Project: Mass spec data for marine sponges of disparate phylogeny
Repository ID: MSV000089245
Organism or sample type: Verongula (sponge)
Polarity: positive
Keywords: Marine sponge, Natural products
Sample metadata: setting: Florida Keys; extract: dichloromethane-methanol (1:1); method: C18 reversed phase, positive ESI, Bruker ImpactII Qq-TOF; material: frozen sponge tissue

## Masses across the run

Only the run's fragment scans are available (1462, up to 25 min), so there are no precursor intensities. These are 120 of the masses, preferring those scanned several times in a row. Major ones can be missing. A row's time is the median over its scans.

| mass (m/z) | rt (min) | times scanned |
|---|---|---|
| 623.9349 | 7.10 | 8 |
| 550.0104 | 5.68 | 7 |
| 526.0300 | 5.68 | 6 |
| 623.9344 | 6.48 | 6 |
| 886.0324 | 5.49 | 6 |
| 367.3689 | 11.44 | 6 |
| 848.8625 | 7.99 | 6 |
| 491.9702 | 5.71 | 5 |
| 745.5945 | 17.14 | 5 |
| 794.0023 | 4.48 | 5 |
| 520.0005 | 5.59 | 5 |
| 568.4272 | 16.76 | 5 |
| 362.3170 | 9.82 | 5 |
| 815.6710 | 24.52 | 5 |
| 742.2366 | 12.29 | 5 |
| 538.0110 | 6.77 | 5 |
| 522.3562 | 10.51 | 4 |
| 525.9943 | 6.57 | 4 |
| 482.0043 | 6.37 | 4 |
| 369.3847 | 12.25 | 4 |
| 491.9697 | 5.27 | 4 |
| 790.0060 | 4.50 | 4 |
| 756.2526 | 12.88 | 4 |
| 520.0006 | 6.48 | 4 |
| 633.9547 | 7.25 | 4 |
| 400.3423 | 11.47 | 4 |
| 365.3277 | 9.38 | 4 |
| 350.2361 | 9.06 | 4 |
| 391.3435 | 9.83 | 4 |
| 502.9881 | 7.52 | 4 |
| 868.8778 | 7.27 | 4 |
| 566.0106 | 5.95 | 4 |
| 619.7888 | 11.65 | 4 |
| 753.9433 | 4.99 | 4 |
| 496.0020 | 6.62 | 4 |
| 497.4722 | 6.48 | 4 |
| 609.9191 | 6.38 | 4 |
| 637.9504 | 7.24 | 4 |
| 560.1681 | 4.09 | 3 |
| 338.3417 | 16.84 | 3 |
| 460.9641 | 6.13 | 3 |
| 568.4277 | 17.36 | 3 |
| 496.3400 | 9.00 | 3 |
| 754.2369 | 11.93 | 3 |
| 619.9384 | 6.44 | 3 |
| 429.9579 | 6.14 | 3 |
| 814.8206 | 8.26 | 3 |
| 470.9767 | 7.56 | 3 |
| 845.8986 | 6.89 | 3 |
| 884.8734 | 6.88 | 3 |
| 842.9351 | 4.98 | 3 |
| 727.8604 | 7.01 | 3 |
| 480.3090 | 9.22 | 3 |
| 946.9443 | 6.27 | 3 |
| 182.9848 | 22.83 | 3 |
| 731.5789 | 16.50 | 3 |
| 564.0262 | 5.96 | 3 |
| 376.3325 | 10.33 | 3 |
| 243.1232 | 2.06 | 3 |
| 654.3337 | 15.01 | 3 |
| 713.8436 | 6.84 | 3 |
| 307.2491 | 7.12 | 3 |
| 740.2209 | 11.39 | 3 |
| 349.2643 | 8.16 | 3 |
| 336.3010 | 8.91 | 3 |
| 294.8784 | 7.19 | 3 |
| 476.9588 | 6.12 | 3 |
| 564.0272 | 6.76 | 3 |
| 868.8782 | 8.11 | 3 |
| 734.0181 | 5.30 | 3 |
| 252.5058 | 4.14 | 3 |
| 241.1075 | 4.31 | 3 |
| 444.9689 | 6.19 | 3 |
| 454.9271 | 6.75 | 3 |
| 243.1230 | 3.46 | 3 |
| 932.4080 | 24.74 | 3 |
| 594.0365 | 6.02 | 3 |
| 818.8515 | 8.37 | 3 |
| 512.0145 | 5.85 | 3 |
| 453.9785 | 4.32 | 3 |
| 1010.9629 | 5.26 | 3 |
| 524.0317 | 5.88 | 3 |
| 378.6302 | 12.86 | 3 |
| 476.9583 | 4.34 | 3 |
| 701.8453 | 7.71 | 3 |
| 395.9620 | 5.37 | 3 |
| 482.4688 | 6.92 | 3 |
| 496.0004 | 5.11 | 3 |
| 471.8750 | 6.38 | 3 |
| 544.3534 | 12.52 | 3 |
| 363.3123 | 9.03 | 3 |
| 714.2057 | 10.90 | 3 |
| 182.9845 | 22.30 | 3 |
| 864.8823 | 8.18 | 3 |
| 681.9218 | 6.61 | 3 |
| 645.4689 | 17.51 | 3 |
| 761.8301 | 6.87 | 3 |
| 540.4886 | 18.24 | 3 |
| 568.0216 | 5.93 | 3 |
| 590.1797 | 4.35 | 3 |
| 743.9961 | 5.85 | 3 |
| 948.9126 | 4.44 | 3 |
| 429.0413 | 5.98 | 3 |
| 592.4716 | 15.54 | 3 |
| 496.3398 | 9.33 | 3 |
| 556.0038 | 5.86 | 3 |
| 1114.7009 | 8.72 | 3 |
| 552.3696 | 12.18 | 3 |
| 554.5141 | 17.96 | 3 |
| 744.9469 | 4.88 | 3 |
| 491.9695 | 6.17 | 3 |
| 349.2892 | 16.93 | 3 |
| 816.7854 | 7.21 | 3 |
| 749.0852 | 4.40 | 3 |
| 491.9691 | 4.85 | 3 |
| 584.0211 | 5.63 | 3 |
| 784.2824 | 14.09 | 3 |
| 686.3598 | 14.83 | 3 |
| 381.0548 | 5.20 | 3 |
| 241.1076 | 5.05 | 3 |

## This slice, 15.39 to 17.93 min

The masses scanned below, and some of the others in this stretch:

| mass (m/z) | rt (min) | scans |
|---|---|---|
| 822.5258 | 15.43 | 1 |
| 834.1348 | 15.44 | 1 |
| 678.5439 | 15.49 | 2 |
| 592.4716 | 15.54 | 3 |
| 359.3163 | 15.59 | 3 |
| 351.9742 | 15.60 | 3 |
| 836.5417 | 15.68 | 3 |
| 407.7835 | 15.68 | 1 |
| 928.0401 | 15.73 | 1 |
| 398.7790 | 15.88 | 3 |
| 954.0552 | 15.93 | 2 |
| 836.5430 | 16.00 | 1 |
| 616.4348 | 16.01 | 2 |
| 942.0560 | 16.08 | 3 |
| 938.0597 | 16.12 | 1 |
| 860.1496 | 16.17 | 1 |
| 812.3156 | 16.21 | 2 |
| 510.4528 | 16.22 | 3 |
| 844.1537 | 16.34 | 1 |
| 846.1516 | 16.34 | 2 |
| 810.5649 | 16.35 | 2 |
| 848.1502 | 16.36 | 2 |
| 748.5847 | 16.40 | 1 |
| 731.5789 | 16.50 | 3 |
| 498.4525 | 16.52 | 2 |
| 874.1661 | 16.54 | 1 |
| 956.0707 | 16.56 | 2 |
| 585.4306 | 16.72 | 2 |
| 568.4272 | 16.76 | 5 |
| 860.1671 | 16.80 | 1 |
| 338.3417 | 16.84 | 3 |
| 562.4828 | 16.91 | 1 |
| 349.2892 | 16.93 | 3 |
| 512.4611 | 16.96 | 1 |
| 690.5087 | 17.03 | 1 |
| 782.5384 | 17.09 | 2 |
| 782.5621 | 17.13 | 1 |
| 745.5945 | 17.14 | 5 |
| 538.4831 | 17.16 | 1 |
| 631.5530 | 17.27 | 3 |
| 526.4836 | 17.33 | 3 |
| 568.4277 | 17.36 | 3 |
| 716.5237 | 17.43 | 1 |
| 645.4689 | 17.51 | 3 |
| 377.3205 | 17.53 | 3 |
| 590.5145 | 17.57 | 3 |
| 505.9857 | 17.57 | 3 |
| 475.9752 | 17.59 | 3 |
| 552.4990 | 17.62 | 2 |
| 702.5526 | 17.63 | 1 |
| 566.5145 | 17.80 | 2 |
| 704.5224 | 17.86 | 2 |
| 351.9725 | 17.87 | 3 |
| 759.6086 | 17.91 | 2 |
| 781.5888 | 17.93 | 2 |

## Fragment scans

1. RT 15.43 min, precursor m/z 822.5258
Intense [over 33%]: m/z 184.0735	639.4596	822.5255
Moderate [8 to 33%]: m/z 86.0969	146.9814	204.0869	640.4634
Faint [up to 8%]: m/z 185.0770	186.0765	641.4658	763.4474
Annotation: Ion formula probably C45H77NO10P+.

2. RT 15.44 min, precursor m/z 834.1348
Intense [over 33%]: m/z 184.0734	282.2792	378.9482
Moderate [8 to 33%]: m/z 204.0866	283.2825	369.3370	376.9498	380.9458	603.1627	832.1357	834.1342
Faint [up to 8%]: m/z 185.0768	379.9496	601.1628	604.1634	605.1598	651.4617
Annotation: Composition C25H39N7O17P3S+; not identified further.

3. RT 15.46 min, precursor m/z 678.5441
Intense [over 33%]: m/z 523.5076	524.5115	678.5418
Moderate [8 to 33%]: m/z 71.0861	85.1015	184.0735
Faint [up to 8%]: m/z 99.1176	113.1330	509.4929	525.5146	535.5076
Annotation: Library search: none. Ranked ion formulas (unconfirmed): C37H77NO7P+ 0.69. Top candidate: [M+H]+ of C37H76NO7P. Fragments with one fitting formula: 113.1330 C8H17+, 85.1015 C6H13+, 71.0861 C5H11+.

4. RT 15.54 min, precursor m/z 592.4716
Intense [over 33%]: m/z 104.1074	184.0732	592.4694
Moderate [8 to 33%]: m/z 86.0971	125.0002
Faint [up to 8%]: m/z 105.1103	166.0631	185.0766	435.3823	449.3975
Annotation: C32H66NO6P, seen as [M+H]+: LPC O-24:1. The chain is known only by its carbons and double bonds. Belongs to ether lysophosphatidylcholine.

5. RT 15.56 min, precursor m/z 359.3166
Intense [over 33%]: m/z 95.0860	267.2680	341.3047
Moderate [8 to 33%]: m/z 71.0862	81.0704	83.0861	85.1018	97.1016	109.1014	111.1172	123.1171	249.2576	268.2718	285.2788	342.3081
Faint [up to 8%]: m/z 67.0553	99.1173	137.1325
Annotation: Tentative: MG 18:0 (C21H42O4, [M+H]+). Belongs to monoacylglycerol.

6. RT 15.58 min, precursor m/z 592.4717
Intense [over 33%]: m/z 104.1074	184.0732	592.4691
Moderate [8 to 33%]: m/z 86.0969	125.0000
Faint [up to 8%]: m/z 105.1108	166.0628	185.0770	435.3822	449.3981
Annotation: LPC O-24:1, C32H66NO6P, [M+H]+ (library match). Double-bond position and branching are not determined. Compound class: ether lysophosphatidylcholine.

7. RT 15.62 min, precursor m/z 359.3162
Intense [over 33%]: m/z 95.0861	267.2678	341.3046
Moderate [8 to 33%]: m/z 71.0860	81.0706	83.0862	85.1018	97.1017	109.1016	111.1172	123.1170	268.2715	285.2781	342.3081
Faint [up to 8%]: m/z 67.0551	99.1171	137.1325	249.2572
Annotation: [M+H]+ of C21H42O4. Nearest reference: MG 18:0; the fit is partial. Compound class: monoacylglycerol.

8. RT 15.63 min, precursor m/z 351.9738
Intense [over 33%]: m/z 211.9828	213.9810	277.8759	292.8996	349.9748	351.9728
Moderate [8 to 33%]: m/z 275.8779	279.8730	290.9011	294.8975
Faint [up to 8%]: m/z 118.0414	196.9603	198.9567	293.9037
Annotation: Likely inorganic or metal-containing ion. Confidence 0.80.

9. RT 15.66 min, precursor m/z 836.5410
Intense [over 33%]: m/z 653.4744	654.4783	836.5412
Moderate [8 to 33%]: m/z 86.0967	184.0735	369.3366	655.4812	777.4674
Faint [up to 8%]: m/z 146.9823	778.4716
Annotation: Likely formula C44H80NO10P ([M+Na]+, ion C44H80NNaO10P+). Confidence 0.91. Class: Glycerophospholipids.

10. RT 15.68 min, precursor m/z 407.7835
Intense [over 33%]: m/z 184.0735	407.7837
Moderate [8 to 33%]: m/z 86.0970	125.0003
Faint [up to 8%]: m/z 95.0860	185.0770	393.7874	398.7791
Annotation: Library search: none. No confident formula. Fragments with one fitting formula: 95.0860 C7H11+, 86.0970 C5H12N+.

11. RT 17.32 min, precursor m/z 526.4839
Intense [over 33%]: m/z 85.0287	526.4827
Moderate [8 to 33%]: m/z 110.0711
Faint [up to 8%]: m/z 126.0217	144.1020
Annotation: Composition C32H64NO4+; not identified further. Confidence 0.91. Class: Fatty Acyls.

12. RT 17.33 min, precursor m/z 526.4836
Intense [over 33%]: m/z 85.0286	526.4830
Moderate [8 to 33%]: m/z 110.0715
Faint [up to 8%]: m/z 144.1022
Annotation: Composition C32H64NO4+; not identified further. Confidence 0.91. Class: Fatty Acyls.

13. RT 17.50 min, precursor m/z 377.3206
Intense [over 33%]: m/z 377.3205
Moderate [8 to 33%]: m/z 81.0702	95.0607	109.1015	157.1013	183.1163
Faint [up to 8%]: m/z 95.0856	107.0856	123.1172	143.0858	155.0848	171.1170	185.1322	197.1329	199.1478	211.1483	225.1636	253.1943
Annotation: Composition C28H41+; not identified further. Confidence 0.98.

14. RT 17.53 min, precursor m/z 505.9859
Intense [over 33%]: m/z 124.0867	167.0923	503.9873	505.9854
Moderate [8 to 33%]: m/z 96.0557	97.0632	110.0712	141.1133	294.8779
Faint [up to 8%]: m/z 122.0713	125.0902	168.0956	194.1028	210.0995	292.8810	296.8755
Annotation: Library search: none. No confident formula. Fragments with one fitting formula: 141.1133 C6H13N4+, 124.0867 C6H10N3+, 122.0713 C6H8N3+, 110.0712 C5H8N3+, 96.0557 C4H6N3+. Often a marker: 110.0712 (histidine immonium); isomers are possible.

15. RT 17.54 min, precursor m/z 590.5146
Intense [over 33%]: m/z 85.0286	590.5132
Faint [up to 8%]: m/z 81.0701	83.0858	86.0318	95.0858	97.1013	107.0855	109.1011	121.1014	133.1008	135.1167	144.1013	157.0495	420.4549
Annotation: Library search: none. Ranked ion formulas (unconfirmed): C37H68NO4+ 0.86. Fragments with one fitting formula: 109.1011 C8H13+, 95.0858 C7H11+, 85.0286 C4H5O2+, 83.0858 C6H11+, 81.0701 C6H9+.

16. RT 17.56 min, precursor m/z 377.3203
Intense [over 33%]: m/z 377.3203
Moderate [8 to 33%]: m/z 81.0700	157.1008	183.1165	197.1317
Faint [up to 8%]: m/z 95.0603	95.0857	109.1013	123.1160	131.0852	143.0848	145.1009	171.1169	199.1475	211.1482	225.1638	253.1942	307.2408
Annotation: Composition C28H41+; not identified further. Confidence 0.98.

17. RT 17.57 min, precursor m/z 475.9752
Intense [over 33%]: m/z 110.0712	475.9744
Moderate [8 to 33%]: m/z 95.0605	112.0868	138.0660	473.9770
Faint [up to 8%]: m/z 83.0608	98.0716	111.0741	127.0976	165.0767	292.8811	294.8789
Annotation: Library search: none. No confident formula. Fragments with one fitting formula: 138.0660 C6H8N3O+, 112.0868 C5H10N3+, 110.0712 C5H8N3+, 95.0605 C5H7N2+. Often a marker: 110.0712 (histidine immonium); isomers are possible.

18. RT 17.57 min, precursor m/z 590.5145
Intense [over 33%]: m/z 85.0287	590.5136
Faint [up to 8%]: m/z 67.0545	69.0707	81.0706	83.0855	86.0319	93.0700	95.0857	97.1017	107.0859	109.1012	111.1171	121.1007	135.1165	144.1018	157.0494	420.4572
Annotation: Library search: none. Ranked ion formulas (unconfirmed): C37H68NO4+ 0.89. Fragments with one fitting formula: 109.1012 C8H13+, 97.1017 C7H13+, 95.0857 C7H11+, 85.0287 C4H5O2+, 81.0706 C6H9+.

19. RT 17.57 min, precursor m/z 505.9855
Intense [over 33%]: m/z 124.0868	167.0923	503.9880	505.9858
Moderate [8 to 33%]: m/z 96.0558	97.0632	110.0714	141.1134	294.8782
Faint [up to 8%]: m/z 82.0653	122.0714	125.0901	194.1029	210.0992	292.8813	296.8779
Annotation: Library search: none. No confident formula. Fragments with one fitting formula: 141.1134 C6H13N4+, 124.0868 C6H10N3+, 122.0714 C6H8N3+, 110.0714 C5H8N3+, 96.0558 C4H6N3+. Often a marker: 110.0714 (histidine immonium); isomers are possible.

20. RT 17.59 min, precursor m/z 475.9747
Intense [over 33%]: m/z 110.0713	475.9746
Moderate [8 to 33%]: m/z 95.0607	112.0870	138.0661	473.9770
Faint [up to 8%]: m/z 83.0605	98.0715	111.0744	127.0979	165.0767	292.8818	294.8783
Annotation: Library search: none. No confident formula. Fragments with one fitting formula: 138.0661 C6H8N3O+, 112.0870 C5H10N3+, 110.0713 C5H8N3+, 95.0607 C5H7N2+. Often a marker: 110.0713 (histidine immonium); isomers are possible.

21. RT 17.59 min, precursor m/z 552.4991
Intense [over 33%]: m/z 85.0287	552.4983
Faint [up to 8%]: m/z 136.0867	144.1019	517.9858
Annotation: Ion formula probably C34H66NO4+. This ion alone may not settle the call. Confidence 0.66.

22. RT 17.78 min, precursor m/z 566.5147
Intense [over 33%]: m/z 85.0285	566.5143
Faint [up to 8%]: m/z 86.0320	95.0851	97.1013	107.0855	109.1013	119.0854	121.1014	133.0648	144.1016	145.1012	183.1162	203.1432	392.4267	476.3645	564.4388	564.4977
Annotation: Level 4: C35H68NO4+.

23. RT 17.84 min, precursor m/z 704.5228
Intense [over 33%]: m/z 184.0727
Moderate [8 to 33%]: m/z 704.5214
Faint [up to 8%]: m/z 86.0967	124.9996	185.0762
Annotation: Composition C38H75NO8P+; not identified further. Confidence 1.00. Class: Glycerophospholipids.

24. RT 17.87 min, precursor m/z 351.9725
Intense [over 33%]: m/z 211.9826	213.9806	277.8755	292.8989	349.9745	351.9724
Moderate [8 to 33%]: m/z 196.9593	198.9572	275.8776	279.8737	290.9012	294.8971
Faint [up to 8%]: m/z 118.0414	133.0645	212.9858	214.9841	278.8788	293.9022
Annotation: Likely inorganic or metal-containing ion. Confidence 0.80.

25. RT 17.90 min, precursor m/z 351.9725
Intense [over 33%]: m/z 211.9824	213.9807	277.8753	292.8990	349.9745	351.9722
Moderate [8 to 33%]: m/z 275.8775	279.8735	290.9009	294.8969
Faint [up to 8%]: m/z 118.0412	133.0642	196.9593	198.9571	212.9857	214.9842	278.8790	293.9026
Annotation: Likely inorganic or metal-containing ion. Confidence 0.80.

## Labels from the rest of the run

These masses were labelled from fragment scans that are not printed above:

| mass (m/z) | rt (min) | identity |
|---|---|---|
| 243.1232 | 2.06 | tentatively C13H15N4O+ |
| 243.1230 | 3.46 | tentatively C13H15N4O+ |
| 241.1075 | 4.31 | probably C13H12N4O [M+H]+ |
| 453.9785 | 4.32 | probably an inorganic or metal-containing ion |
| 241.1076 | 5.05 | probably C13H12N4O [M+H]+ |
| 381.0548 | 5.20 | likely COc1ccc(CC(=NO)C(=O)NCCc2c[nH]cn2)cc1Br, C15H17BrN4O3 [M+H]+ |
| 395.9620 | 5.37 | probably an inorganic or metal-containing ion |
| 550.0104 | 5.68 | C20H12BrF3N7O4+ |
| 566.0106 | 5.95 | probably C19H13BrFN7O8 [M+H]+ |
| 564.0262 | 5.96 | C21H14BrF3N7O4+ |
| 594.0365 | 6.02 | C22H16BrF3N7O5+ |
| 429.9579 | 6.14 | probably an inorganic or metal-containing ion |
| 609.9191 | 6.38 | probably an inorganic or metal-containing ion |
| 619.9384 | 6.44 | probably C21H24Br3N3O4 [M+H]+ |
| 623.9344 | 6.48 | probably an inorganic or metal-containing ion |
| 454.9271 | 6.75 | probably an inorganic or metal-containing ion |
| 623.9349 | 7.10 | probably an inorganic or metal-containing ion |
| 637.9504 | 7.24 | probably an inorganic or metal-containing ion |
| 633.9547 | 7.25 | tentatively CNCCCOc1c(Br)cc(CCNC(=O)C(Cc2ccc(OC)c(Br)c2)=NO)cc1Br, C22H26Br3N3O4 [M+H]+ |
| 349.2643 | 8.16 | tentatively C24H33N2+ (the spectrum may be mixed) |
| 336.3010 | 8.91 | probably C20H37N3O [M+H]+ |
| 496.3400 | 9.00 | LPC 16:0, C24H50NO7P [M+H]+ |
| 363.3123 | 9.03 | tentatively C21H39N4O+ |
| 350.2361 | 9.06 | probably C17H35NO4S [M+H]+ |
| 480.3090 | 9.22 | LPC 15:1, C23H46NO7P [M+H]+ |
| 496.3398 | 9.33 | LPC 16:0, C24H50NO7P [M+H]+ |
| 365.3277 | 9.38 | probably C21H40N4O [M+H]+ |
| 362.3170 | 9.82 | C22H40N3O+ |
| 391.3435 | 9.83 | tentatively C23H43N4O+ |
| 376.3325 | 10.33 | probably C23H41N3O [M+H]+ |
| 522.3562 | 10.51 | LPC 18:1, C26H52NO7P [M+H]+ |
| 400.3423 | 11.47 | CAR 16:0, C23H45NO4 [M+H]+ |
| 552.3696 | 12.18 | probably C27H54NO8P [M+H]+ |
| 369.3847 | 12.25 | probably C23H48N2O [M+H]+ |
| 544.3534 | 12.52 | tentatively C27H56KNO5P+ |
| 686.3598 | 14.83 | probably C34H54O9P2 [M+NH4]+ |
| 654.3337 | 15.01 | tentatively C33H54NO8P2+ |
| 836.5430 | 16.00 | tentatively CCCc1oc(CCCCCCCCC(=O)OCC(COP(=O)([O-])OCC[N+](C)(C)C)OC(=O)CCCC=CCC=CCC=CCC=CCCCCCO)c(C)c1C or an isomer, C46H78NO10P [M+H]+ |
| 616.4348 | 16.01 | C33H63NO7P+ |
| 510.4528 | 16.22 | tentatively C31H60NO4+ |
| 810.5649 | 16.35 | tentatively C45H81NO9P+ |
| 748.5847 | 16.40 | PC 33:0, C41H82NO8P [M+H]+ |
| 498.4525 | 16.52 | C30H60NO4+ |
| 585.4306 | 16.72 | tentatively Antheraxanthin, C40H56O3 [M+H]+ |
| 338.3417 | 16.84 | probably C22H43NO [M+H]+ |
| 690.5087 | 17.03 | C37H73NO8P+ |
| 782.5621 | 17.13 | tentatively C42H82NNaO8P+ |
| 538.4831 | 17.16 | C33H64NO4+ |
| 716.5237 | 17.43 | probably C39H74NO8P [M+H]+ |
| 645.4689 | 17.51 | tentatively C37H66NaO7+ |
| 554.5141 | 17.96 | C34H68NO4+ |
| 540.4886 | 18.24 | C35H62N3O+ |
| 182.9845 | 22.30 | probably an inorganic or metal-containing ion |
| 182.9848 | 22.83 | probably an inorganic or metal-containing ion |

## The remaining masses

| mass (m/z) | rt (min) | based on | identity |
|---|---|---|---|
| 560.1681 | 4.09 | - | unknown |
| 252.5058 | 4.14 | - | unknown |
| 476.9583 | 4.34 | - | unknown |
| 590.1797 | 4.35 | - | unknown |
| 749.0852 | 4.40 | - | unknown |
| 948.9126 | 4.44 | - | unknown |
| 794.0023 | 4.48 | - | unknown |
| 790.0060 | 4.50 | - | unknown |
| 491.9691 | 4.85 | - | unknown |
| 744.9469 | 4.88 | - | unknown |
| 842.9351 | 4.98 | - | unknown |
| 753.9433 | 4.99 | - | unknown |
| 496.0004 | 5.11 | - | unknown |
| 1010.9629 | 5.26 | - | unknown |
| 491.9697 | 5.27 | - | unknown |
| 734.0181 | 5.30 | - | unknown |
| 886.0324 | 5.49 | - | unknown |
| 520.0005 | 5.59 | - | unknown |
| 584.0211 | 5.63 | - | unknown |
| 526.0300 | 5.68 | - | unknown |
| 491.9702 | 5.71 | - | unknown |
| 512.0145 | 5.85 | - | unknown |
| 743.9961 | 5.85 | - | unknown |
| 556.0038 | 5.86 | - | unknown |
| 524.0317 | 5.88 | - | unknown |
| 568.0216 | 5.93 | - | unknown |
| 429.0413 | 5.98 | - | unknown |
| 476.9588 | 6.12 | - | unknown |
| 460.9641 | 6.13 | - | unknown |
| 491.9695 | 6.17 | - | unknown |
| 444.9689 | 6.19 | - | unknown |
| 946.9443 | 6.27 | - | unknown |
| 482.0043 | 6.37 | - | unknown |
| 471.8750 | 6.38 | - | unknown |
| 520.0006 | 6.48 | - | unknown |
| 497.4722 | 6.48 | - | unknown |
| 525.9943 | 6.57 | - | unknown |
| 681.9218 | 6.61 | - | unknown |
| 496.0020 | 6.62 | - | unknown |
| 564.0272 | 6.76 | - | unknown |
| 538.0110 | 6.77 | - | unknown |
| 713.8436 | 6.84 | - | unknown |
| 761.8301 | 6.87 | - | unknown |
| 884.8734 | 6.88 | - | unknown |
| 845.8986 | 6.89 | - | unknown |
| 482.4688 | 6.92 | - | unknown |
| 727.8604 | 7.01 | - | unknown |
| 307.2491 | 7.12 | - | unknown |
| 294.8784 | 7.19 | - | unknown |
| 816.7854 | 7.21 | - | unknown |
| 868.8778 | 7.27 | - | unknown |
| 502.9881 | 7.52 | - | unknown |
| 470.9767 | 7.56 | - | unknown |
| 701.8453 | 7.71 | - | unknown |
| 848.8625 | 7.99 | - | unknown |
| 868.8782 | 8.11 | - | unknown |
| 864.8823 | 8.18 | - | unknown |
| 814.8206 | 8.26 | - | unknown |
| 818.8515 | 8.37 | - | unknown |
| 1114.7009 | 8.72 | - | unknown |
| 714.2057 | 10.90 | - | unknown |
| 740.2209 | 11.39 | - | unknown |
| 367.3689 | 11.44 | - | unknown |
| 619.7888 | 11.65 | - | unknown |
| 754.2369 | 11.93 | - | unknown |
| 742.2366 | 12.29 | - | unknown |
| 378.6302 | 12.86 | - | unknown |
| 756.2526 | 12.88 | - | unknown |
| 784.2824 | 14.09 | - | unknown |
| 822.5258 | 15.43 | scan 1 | tentatively C45H77NO10P+ |
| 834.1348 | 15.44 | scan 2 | probably C25H39N7O17P3S+ |
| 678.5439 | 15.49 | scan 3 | unknown |
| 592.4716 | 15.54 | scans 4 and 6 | putatively LPC O-24:1, C32H66NO6P [M+H]+ |
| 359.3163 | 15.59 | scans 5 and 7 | tentatively MG 18:0 or an isomer, C21H42O4 [M+H]+ |
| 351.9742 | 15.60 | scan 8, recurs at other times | probably an inorganic or metal-containing ion (perhaps background, or a peak's tail) |
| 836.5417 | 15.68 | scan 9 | probably C44H80NO10P [M+Na]+ |
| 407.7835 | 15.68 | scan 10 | unknown |
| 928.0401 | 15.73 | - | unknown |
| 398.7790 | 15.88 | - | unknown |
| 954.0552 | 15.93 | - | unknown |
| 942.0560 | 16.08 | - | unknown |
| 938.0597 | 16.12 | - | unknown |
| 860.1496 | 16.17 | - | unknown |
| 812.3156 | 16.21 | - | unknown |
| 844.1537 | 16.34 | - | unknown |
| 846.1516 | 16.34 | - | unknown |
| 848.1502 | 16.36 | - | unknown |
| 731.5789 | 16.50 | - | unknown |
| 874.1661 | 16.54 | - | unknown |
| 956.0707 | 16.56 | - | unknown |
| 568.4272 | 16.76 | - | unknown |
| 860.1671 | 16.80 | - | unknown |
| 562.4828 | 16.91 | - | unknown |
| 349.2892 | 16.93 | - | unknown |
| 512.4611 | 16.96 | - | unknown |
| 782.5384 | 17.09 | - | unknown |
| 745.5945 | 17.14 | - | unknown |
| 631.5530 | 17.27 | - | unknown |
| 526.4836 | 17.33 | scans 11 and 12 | C32H64NO4+ |
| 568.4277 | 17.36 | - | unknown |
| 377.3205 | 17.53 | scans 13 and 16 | C28H41+ |
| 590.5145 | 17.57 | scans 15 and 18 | unknown |
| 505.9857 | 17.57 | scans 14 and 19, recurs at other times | unknown (perhaps background, or a peak's tail) |
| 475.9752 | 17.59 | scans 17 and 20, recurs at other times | unknown (perhaps background, or a peak's tail) |
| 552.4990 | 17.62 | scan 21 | tentatively C34H66NO4+ |
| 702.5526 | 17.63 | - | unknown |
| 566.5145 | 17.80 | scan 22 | C35H68NO4+ |
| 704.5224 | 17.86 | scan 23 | C38H75NO8P+ |
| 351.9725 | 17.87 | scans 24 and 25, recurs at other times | probably an inorganic or metal-containing ion (perhaps background, or a peak's tail) |
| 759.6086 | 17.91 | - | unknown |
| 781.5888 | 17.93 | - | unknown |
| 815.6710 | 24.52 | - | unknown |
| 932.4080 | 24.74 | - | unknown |